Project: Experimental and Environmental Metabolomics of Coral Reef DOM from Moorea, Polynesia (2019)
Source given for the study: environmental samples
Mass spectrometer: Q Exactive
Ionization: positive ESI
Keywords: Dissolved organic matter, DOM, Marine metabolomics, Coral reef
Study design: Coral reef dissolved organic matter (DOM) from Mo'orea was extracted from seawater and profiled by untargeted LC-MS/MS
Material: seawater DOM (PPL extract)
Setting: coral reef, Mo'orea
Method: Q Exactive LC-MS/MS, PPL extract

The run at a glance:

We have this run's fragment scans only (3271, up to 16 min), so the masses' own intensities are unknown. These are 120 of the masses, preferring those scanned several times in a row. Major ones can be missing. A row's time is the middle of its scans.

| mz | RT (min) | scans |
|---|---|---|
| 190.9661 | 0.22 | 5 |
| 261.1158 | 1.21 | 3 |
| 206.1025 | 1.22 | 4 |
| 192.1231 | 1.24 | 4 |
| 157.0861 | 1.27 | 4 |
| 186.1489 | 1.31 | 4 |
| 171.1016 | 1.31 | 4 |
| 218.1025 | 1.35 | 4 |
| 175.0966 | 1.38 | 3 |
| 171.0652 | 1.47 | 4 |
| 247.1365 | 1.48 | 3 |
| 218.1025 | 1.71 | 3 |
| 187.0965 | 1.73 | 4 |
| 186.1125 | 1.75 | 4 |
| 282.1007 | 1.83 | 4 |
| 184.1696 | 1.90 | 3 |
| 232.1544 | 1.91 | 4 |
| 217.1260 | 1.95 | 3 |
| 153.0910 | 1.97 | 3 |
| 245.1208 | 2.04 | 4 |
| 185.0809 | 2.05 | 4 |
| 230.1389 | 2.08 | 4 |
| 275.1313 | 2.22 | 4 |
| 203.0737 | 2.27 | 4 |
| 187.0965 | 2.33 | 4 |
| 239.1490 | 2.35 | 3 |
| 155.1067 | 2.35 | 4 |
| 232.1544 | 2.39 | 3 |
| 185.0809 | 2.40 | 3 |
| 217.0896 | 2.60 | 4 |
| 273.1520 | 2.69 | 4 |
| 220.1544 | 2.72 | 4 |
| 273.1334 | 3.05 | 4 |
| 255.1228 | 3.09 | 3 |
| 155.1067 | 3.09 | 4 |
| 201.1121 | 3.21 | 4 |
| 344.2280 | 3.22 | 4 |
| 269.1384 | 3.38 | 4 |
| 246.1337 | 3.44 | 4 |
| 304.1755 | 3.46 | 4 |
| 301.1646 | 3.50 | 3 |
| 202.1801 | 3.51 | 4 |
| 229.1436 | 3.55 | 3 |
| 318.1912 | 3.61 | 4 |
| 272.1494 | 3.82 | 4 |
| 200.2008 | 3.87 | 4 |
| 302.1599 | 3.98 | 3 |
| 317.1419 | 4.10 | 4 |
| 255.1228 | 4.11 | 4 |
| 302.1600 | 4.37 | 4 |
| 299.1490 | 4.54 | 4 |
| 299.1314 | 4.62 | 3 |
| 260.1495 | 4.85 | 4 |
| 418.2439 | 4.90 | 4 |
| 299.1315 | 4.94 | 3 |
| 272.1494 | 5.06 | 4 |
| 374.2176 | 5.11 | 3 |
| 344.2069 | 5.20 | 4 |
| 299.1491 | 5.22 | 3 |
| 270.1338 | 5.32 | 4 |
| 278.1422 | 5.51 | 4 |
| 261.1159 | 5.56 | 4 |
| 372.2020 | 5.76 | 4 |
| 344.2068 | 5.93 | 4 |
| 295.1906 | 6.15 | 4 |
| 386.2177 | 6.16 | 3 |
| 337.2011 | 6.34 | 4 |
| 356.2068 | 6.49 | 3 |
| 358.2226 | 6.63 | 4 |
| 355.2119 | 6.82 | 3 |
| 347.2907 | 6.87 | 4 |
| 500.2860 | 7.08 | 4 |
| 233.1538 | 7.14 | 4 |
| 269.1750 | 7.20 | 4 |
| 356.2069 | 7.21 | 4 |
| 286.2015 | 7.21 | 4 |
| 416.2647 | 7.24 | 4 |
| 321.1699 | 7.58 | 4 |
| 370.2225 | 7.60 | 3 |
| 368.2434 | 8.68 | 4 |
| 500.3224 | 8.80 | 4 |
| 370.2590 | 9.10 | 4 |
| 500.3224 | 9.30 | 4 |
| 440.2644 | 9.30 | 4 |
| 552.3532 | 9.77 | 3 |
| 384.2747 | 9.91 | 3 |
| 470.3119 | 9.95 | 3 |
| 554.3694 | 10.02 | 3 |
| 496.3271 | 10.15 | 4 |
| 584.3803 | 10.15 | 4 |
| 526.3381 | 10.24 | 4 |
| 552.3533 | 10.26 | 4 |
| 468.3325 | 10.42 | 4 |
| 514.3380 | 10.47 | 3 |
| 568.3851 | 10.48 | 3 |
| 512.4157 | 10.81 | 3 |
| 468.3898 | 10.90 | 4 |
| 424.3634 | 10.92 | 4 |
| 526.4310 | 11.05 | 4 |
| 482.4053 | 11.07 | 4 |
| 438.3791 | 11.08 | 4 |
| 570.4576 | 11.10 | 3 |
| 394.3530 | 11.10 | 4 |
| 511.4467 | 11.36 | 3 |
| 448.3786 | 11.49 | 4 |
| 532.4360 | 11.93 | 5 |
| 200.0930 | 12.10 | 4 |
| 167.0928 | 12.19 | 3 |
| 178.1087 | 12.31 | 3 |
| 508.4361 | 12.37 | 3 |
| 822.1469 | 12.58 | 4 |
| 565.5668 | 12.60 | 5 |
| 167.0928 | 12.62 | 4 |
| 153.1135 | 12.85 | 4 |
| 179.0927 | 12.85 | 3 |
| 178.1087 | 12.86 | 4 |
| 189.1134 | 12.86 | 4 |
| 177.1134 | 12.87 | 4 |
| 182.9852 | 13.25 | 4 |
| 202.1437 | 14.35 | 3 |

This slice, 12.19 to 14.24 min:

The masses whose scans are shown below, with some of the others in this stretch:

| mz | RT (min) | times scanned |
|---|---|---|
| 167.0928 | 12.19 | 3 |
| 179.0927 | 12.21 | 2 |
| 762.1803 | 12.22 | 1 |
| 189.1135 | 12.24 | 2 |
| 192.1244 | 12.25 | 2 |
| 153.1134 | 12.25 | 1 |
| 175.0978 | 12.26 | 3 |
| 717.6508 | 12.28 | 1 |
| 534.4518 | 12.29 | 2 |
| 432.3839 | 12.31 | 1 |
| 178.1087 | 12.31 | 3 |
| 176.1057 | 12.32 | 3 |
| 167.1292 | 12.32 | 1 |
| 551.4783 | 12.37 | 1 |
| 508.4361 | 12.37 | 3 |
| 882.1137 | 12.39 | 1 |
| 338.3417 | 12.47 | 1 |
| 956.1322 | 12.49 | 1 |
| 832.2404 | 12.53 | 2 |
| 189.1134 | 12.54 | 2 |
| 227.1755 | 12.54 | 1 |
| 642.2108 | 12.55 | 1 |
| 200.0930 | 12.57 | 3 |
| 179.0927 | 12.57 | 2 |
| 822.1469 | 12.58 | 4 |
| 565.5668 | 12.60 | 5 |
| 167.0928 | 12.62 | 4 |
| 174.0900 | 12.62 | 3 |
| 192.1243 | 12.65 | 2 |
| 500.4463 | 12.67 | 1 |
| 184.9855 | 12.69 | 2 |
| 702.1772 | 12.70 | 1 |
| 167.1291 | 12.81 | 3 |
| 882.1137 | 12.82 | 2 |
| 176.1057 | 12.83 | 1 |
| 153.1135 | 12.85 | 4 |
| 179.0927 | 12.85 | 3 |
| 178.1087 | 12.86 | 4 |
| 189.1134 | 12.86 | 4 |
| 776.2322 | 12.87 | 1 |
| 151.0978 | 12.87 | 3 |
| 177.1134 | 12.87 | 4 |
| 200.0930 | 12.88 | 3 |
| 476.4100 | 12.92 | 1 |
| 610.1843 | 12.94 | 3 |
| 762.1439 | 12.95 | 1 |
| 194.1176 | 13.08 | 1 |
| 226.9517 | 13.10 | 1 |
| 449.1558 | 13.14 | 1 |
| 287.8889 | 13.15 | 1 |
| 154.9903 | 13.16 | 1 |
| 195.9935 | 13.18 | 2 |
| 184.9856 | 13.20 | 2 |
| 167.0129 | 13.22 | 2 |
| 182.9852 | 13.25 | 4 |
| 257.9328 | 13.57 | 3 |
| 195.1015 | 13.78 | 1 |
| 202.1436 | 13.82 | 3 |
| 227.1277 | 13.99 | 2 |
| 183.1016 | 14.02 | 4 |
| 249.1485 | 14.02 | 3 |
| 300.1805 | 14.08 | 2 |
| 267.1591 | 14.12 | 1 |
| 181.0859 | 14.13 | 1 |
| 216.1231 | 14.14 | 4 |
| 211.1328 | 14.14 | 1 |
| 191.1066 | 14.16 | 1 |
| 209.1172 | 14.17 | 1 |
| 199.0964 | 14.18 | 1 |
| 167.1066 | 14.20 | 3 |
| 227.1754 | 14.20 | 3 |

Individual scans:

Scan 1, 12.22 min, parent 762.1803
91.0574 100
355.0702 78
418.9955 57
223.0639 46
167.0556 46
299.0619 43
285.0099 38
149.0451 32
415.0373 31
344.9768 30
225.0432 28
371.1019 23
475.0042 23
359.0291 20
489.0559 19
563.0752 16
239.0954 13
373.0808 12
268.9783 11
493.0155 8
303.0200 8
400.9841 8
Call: Likely siloxane background ion. Estimated probability 0.95.

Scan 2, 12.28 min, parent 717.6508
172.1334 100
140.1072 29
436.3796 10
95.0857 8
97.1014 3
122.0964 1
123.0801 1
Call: Level 4: C45H85N2O4+.
Assigned peaks:
95.0857 C7H11+
140.1072 C8H14NO+
172.1334 C9H18NO2+
436.3796 C27H50NO3+

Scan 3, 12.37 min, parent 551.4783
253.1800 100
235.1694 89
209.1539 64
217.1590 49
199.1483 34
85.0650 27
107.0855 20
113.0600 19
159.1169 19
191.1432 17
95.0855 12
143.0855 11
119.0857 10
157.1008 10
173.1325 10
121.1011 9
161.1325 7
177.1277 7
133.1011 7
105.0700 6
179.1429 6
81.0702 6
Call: Ion formula C33H63N2O4+; adduct and structure open. Another ion of the same compound would help confirm this. Estimated probability 0.93.
Assigned peaks:
81.0702 C6H9+
85.0650 C5H9O+
95.0855 C7H11+
105.0700 C8H9+
107.0855 C8H11+
113.0600 C6H9O2+
119.0857 C9H11+
143.0855 C11H11+
157.1008 C12H13+
159.1169 C12H15+
161.1325 C12H17+
173.1325 C13H17+
177.1277 C12H17O+
179.1429 C12H19O+
191.1432 C13H19O+
199.1483 C15H19+
209.1539 C13H21O2+
217.1590 C15H21O+
235.1694 C15H23O2+
253.1800 C15H25O3+

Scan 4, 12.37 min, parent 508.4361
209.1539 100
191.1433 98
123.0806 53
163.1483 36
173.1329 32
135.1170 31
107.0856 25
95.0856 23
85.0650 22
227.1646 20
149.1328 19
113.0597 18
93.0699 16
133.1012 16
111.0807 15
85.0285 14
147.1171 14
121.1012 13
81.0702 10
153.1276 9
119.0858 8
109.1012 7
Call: Ion formula C31H58NO4+; adduct and structure open. Estimated probability 1.00.
Assigned peaks:
81.0702 C6H9+
85.0285 C4H5O2+
85.0650 C5H9O+
93.0699 C7H9+
95.0856 C7H11+
107.0856 C8H11+
109.1012 C8H13+
111.0807 C7H11O+
113.0597 C6H9O2+
119.0858 C9H11+
135.1170 C10H15+
147.1171 C11H15+
149.1328 C11H17+
153.1276 C10H17O+
163.1483 C12H19+
173.1329 C13H17+
191.1433 C13H19O+
209.1539 C13H21O2+
227.1646 C13H23O3+

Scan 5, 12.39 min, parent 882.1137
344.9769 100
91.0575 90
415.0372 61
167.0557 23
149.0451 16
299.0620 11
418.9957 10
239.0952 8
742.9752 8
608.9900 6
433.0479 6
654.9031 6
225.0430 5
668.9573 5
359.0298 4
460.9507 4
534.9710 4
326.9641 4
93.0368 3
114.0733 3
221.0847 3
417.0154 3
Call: Likely siloxane background ion. This scan alone may not settle the call. Estimated probability 0.93.

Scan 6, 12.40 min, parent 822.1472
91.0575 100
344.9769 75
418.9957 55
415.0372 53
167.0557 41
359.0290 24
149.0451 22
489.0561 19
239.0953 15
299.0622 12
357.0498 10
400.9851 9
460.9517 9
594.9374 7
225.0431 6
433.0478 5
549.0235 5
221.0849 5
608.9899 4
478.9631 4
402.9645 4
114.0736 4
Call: Likely siloxane background ion. This scan alone may not settle the call. Estimated probability 0.93.

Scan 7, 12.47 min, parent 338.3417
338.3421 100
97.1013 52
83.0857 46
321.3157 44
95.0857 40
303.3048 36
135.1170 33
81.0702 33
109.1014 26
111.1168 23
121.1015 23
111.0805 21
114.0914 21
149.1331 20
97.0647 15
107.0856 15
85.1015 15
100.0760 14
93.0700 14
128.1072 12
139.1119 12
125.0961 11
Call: C22H44NO+; most likely C22H43NO as [M+H]+. No structure assigned. Estimated probability 0.98. Likely class: Fatty Acyls.
Assigned peaks:
81.0702 C6H9+
83.0857 C6H11+
85.1015 C6H13+
93.0700 C7H9+
95.0857 C7H11+
97.0647 C6H9O+
97.1013 C7H13+
100.0760 C5H10NO+
107.0856 C8H11+
109.1014 C8H13+
111.0805 C7H11O+
111.1168 C8H15+
114.0914 C6H12NO+
128.1072 C7H14NO+
135.1170 C10H15+
139.1119 C9H15O+
149.1331 C11H17+
303.3048 C22H39+ (loss of H2O + NH3)
321.3157 C22H41O+ (loss of NH3)
338.3421 precursor

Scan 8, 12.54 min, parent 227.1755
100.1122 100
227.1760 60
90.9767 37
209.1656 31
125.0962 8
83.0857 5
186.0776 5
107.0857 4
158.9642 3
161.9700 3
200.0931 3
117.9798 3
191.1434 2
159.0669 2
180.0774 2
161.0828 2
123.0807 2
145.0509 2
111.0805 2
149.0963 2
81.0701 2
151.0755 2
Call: Tentatively 1,8-diazacyclotetradecane-2,7-dione, O=C1CCCCC(=O)NCCCCCCN1 (C12H22N2O2, [M+H]+). Estimated probability 0.62.
Structure candidates for C12H22N2O2 [M+H]+, most likely first:
1,8-diazacyclotetradecane-2,7-dione, O=C1CCCCC(=O)NCCCCCCN1: 0.62
something else: 0.38
Assigned peaks:
83.0857 C6H11+
100.1122 C6H14N+
209.1656 C12H21N2O+ (loss of H2O)
227.1760 precursor

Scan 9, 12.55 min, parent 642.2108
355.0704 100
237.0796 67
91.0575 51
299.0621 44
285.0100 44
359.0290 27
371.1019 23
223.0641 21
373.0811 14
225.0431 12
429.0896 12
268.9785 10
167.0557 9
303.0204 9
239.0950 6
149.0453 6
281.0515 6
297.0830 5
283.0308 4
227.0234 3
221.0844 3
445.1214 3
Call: Likely siloxane background ion. Estimated probability 0.95.

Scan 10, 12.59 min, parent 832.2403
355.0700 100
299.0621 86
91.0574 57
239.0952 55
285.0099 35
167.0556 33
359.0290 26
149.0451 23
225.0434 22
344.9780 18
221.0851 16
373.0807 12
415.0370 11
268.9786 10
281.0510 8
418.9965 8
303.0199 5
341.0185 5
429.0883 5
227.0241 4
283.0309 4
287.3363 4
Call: Likely siloxane background ion. Estimated probability 0.95.

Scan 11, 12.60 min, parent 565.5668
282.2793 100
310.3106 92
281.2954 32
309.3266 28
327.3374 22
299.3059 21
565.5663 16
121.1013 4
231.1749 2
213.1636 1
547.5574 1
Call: [M+H]+ of C36H72N2O2; probably N-[2-(hexadecanoylamino)ethyl]octadecanamide, CCCCCCCCCCCCCCCCCC(=O)NCCNC(=O)CCCCCCCCCCCCCCC or a near isomer. Estimated probability 0.73. Likely class: Fatty Acyls.
Assigned peaks:
281.2954 C18H37N2+
282.2793 C18H36NO+
299.3059 C18H39N2O+
309.3266 C20H41N2+
310.3106 C20H40NO+
327.3374 C20H43N2O+
565.5663 precursor

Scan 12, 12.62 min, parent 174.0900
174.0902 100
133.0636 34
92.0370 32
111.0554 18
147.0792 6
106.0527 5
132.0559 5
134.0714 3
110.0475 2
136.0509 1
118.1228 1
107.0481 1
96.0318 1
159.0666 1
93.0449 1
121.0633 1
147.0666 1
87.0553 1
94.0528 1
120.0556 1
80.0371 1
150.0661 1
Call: Mass differences fit HCN to 147.0792. Fragments with one fitting formula: 134.0714 C7H8N3+, 132.0559 C7H6N3+.

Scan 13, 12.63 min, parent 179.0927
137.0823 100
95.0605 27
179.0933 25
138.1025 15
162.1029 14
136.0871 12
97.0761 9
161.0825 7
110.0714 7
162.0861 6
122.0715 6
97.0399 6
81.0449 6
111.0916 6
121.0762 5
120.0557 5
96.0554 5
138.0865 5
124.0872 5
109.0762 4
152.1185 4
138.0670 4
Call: C8H11N4O+; most likely C8H10N4O as [M+H]+. No structure assigned. Estimated probability 0.82.
Assigned peaks:
81.0449 C4H5N2+ (loss of C4H6N2O)
95.0605 C5H7N2+ (loss of C3H4N2O)
96.0554 C4H6N3+ (loss of C4H5NO)
97.0399 C4H5N2O+ (loss of C4H6N2)
97.0761 C5H9N2+ (loss of C3H2N2O)
109.0762 C6H9N2+ (loss of C2H2N2O)
110.0714 C5H8N3+ (loss of C3H3NO)
111.0916 C6H11N2+ (loss of C2N2O)
120.0557 C6H6N3+ (loss of C2H5NO)
121.0762 C7H9N2+ (loss of CH2N2O)
122.0715 C6H8N3+ (loss of C2H3NO)
124.0872 C6H10N3+ (loss of C2HNO)
136.0871 C7H10N3+ (loss of HNCO)
137.0823 C6H9N4+ (loss of C2H2O)
161.0825 C8H9N4+ (loss of H2O)
179.0933 precursor

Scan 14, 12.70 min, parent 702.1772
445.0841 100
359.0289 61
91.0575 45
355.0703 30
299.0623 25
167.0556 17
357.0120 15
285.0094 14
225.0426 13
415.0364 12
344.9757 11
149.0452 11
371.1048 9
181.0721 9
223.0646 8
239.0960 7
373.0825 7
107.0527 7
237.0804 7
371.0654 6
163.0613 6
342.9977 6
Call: Likely siloxane background ion. Estimated probability 0.95.

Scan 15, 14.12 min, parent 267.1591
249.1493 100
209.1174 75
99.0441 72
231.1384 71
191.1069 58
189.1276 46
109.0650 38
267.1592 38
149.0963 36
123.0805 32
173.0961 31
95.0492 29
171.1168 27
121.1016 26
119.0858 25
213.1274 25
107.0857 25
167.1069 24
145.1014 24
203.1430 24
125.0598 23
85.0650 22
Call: Ion formula C15H23O4+; adduct and structure open. Estimated probability 1.00.
Assigned peaks:
85.0650 C5H9O+
95.0492 C6H7O+
99.0441 C5H7O2+
107.0857 C8H11+
109.0650 C7H9O+
119.0858 C9H11+
171.1168 C13H15+
173.0961 C12H13O+
189.1276 C13H17O+ (loss of C2H6O3)
191.1069 C12H15O2+ (loss of C3H8O2)
203.1430 C14H19O+ (loss of CH2O2 + H2O)
209.1174 C12H17O3+ (loss of C3H6O)
213.1274 C15H17O+ (loss of 3 H2O)
231.1384 C15H19O2+ (loss of 2 H2O)
249.1493 C15H21O3+ (loss of H2O)
267.1592 precursor

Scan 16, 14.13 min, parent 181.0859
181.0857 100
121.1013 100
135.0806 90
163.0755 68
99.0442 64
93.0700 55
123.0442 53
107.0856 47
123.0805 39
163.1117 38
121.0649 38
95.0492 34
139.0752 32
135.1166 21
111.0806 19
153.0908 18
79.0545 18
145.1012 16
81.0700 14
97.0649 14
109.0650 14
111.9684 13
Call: Ion formula C10H13O3+; adduct and structure open. Estimated probability 1.00.
Assigned peaks:
79.0545 C6H7+
81.0700 C6H9+
93.0700 C7H9+ (loss of C3H4O3)
95.0492 C6H7O+ (loss of C4H6O2)
97.0649 C6H9O+ (loss of C4H4O2)
99.0442 C5H7O2+ (loss of C5H6O)
107.0856 C8H11+ (loss of C2H2O3)
109.0650 C7H9O+ (loss of C3H4O2)
111.0806 C7H11O+ (loss of C3H2O2)
123.0442 C7H7O2+ (loss of C3H6O)
163.0755 C10H11O2+ (loss of H2O)
181.0857 precursor

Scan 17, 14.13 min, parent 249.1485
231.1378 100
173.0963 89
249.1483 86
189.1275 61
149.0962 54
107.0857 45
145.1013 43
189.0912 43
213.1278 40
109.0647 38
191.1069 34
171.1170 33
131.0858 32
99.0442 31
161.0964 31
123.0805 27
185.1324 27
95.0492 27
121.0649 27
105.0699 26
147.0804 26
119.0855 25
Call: Ion formula C15H21O3+; adduct and structure open. Estimated probability 1.00. Likely class: Prenol lipids.
Assigned peaks:
95.0492 C6H7O+
99.0442 C5H7O2+
105.0699 C8H9+
107.0857 C8H11+
109.0647 C7H9O+
119.0855 C9H11+
131.0858 C10H11+
147.0804 C10H11O+
161.0964 C11H13O+ (loss of C4H8O2)
171.1170 C13H15+ (loss of C2H6O3)
173.0963 C12H13O+ (loss of C3H8O2)
185.1324 C14H17+ (loss of CH2O2 + H2O)
189.0912 C12H13O2+ (loss of C3H8O)
189.1275 C13H17O+ (loss of C2H4O2)
191.1069 C12H15O2+ (loss of C3H6O)
213.1278 C15H17O+ (loss of 2 H2O)
231.1378 C15H19O2+ (loss of H2O)
249.1483 precursor

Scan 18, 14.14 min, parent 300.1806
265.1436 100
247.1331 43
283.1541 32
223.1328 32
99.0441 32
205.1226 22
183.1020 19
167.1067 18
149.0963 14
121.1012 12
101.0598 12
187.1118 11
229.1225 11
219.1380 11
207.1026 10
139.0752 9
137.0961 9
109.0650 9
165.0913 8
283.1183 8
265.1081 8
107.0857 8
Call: C15H26NO5+; most likely C15H22O5 as [M+NH4]+. No structure assigned. Estimated probability 0.98.
Assigned peaks:
99.0441 C5H7O2+
101.0598 C5H9O2+
107.0857 C8H11+
109.0650 C7H9O+
183.1020 C10H15O3+
187.1118 C13H15O+
205.1226 C13H17O2+
207.1026 C12H15O3+
219.1380 C14H19O2+
223.1328 C13H19O3+ (loss of C2H7NO2)
229.1225 C15H17O2+
247.1331 C15H19O3+ (loss of 2 H2O + NH3)
265.1436 C15H21O4+ (loss of H2O + NH3)
283.1541 C15H23O5+ (loss of NH3)

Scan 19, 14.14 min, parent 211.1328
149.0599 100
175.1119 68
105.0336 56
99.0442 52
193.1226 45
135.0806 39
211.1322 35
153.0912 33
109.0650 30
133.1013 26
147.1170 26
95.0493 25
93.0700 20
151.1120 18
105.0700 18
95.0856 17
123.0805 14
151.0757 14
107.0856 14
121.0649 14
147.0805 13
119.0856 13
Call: Ion formula C12H19O3+; adduct and structure open. Estimated probability 1.00.
Assigned peaks:
93.0700 C7H9+
95.0493 C6H7O+
95.0856 C7H11+
99.0442 C5H7O2+
105.0336 C7H5O+
105.0700 C8H9+
107.0856 C8H11+
109.0650 C7H9O+
119.0856 C9H11+ (loss of C3H8O3)
147.0805 C10H11O+
147.1170 C11H15+ (loss of CH2O2 + H2O)
149.0599 C9H9O2+
151.0757 C9H11O2+ (loss of C3H8O)
151.1120 C10H15O+ (loss of C2H4O2)
175.1119 C12H15O+ (loss of 2 H2O)
193.1226 C12H17O2+ (loss of H2O)
211.1322 precursor

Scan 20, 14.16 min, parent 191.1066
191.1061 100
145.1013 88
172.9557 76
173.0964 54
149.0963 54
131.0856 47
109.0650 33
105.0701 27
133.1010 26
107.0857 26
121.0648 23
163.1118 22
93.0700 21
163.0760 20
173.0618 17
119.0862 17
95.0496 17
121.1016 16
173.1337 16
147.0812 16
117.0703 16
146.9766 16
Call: Ion formula C12H15O2+; adduct and structure open. Estimated probability 1.00.
Assigned peaks:
93.0700 C7H9+ (loss of C5H6O2)
95.0496 C6H7O+ (loss of C6H8O)
105.0701 C8H9+ (loss of C4H6O2)
107.0857 C8H11+ (loss of C4H4O2)
109.0650 C7H9O+ (loss of C5H6O)
117.0703 C9H9+ (loss of C3H6O2)
119.0862 C9H11+ (loss of C3H4O2)
131.0856 C10H11+ (loss of C2H4O2)
147.0812 C10H11O+ (loss of C2H4O)
163.0760 C10H11O2+ (loss of C2H4)
163.1118 C11H15O+ (loss of CO)
173.0964 C12H13O+ (loss of H2O)
191.1061 precursor

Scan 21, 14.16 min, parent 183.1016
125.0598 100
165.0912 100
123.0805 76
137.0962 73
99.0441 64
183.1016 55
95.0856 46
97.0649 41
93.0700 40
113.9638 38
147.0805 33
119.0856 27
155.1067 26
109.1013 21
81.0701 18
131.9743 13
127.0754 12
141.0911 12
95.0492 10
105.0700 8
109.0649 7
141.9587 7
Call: Ion formula C10H15O3+; adduct and structure open. Estimated probability 1.00.
Assigned peaks:
81.0701 C6H9+
93.0700 C7H9+ (loss of C3H6O3)
95.0492 C6H7O+ (loss of C4H8O2)
95.0856 C7H11+ (loss of C3H4O3)
97.0649 C6H9O+ (loss of C4H6O2)
99.0441 C5H7O2+ (loss of C5H8O)
105.0700 C8H9+ (loss of C2H6O3)
109.0649 C7H9O+ (loss of C3H6O2)
109.1013 C8H13+ (loss of C2H2O3)
119.0856 C9H11+ (loss of CH2O2 + H2O)
141.0911 C8H13O2+ (loss of C2H2O)
147.0805 C10H11O+ (loss of 2 H2O)
155.1067 C9H15O2+ (loss of CO)
183.1016 precursor

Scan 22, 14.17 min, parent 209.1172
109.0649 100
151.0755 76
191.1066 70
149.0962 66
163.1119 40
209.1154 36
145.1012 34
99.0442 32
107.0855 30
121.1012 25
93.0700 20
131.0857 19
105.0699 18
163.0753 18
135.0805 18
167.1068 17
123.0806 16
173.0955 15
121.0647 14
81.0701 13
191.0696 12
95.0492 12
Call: Ion formula C12H17O3+; adduct and structure open. Estimated probability 1.00.
Assigned peaks:
81.0701 C6H9+
93.0700 C7H9+
95.0492 C6H7O+
99.0442 C5H7O2+
105.0699 C8H9+
107.0855 C8H11+
109.0649 C7H9O+
131.0857 C10H11+ (loss of C2H6O3)
151.0755 C9H11O2+ (loss of C3H6O)
163.0753 C10H11O2+ (loss of C2H6O)
163.1119 C11H15O+ (loss of CH2O2)
173.0955 C12H13O+ (loss of 2 H2O)
191.1066 C12H15O2+ (loss of H2O)
209.1154 precursor

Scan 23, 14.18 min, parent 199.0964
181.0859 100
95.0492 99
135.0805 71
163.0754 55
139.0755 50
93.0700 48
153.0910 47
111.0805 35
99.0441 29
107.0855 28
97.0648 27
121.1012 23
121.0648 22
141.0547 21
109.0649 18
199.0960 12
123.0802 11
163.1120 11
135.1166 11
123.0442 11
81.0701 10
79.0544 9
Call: Ion formula C10H15O4+; adduct and structure open. Estimated probability 1.00.
Assigned peaks:
79.0544 C6H7+
81.0701 C6H9+
93.0700 C7H9+
95.0492 C6H7O+
97.0648 C6H9O+
99.0441 C5H7O2+
107.0855 C8H11+ (loss of C2H4O4)
109.0649 C7H9O+ (loss of C3H6O3)
111.0805 C7H11O+ (loss of C3H4O3)
123.0442 C7H7O2+ (loss of C3H8O2)
141.0547 C7H9O3+ (loss of C3H6O)
163.0754 C10H11O2+ (loss of 2 H2O)
181.0859 C10H13O3+ (loss of H2O)
199.0960 precursor

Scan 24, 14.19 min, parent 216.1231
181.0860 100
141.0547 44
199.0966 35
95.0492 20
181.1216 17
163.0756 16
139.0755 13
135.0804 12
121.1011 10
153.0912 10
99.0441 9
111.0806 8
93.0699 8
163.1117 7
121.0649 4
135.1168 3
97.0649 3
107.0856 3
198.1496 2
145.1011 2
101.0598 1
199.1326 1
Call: C10H18NO4+; most likely C10H14O4 as [M+NH4]+. No structure assigned. Estimated probability 0.99.
Assigned peaks:
93.0699 C7H9+
95.0492 C6H7O+
99.0441 C5H7O2+
111.0806 C7H11O+
141.0547 C7H9O3+ (loss of C3H9NO)
163.0756 C10H11O2+ (loss of 2 H2O + NH3)
181.0860 C10H13O3+ (loss of H2O + NH3)
199.0966 C10H15O4+ (loss of NH3)

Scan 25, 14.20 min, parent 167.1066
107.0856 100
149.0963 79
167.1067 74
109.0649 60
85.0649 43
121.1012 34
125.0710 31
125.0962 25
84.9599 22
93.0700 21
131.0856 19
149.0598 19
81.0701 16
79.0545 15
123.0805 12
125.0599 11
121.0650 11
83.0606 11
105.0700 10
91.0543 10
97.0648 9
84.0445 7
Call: Ion formula C10H15O2+; adduct and structure open. Possibly formed in the source. Estimated probability 1.00.
Assigned peaks:
79.0545 C6H7+ (loss of C4H8O2)
81.0701 C6H9+ (loss of C4H6O2)
85.0649 C5H9O+ (loss of C5H6O)
91.0543 C7H7+ (loss of C3H8O2)
93.0700 C7H9+ (loss of C3H6O2)
97.0648 C6H9O+ (loss of C4H6O)
105.0700 C8H9+ (loss of C2H6O2)
107.0856 C8H11+ (loss of C2H4O2)
109.0649 C7H9O+ (loss of C3H6O)
131.0856 C10H11+ (loss of 2 H2O)

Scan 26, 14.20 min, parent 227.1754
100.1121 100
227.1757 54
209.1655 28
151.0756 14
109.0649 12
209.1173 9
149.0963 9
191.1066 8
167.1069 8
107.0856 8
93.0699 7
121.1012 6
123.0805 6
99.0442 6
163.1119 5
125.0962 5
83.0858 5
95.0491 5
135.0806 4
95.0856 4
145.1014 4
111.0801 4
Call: Ion formula probably C12H23N2O2+. Estimated probability 0.87.
Assigned peaks:
83.0858 C6H11+
93.0699 C7H9+
95.0491 C6H7O+
95.0856 C7H11+
99.0442 C5H7O2+
100.1121 C6H14N+
107.0856 C8H11+
109.0649 C7H9O+
163.1119 C11H15O+
209.1655 C12H21N2O+ (loss of H2O)
227.1757 precursor

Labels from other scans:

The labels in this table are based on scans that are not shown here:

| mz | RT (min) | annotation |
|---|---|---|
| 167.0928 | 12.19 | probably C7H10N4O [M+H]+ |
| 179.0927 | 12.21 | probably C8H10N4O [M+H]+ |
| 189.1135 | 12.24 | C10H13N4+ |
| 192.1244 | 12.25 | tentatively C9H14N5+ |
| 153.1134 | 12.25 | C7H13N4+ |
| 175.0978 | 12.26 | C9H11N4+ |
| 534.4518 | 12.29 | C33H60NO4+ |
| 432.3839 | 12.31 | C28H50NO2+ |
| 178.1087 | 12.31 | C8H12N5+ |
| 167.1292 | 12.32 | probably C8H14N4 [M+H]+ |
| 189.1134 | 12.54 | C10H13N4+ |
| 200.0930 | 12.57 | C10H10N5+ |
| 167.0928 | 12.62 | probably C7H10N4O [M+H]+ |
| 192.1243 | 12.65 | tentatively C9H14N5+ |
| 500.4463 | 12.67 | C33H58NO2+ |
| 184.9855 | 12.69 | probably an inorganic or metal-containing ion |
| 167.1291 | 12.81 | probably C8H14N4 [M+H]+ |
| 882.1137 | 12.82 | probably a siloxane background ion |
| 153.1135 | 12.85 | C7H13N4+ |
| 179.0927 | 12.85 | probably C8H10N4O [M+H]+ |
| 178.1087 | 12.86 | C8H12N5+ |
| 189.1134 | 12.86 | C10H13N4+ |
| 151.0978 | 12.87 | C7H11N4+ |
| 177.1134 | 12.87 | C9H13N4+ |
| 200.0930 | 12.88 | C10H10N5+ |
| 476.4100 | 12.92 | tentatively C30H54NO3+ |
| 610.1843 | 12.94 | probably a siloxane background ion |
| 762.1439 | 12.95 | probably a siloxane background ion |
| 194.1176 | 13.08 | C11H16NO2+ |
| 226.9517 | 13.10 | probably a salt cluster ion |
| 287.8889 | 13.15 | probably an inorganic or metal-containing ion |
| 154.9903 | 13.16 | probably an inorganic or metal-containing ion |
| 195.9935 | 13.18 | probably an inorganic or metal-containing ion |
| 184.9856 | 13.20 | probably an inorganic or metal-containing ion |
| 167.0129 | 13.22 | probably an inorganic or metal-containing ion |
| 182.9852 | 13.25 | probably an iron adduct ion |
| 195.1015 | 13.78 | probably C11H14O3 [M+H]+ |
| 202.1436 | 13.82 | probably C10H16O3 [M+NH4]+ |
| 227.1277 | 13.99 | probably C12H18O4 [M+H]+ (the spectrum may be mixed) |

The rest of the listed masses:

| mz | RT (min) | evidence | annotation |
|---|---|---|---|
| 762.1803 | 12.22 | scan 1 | probably a siloxane background ion |
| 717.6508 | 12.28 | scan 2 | C45H85N2O4+ |
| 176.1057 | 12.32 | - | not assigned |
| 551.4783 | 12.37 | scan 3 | probably C33H63N2O4+ |
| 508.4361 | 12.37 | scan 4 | C31H58NO4+ |
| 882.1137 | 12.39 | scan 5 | probably a siloxane background ion |
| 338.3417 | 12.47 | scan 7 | probably C22H43NO [M+H]+ |
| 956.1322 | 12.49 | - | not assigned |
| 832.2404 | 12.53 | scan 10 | probably a siloxane background ion |
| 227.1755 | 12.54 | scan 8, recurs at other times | tentatively 1,8-diazacyclotetradecane-2,7-dione, C12H22N2O2 [M+H]+, usually a lab contaminant (perhaps background, or a peak's tail) |
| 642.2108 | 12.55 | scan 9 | probably a siloxane background ion |
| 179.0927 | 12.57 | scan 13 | probably C8H10N4O [M+H]+ |
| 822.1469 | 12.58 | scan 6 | probably a siloxane background ion |
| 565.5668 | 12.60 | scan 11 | likely N-[2-(hexadecanoylamino)ethyl]octadecanamide or an isomer, C36H72N2O2 [M+H]+, usually a lab contaminant |
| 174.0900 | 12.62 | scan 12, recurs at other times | not assigned (perhaps background, or a peak's tail) |
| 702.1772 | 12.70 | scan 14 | probably a siloxane background ion |
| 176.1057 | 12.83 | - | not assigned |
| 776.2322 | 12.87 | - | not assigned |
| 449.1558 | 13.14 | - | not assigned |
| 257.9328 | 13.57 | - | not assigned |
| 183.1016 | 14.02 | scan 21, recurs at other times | C10H15O3+ (perhaps background, or a peak's tail) |
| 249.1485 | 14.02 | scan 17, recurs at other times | C15H21O3+ (perhaps background, or a peak's tail) |
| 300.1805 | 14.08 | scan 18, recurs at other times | probably C15H22O5 [M+NH4]+ (perhaps background, or a peak's tail) |
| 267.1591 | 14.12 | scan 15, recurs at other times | C15H23O4+ (perhaps background, or a peak's tail) |
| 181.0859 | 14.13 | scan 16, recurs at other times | C10H13O3+ (perhaps background, or a peak's tail) |
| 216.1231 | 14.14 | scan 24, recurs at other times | probably C10H14O4 [M+NH4]+ (perhaps background, or a peak's tail) |
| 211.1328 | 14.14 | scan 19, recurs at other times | C12H19O3+ (perhaps background, or a peak's tail) |
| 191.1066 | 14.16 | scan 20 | C12H15O2+ |
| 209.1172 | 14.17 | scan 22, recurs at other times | C12H17O3+ (perhaps background, or a peak's tail) |
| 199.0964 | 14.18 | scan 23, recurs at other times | C10H15O4+ (perhaps background, or a peak's tail) |
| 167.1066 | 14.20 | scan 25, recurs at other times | C10H15O2+ (perhaps background, or a peak's tail) |
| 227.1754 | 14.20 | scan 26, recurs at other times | tentatively C12H23N2O2+ (perhaps background, or a peak's tail) |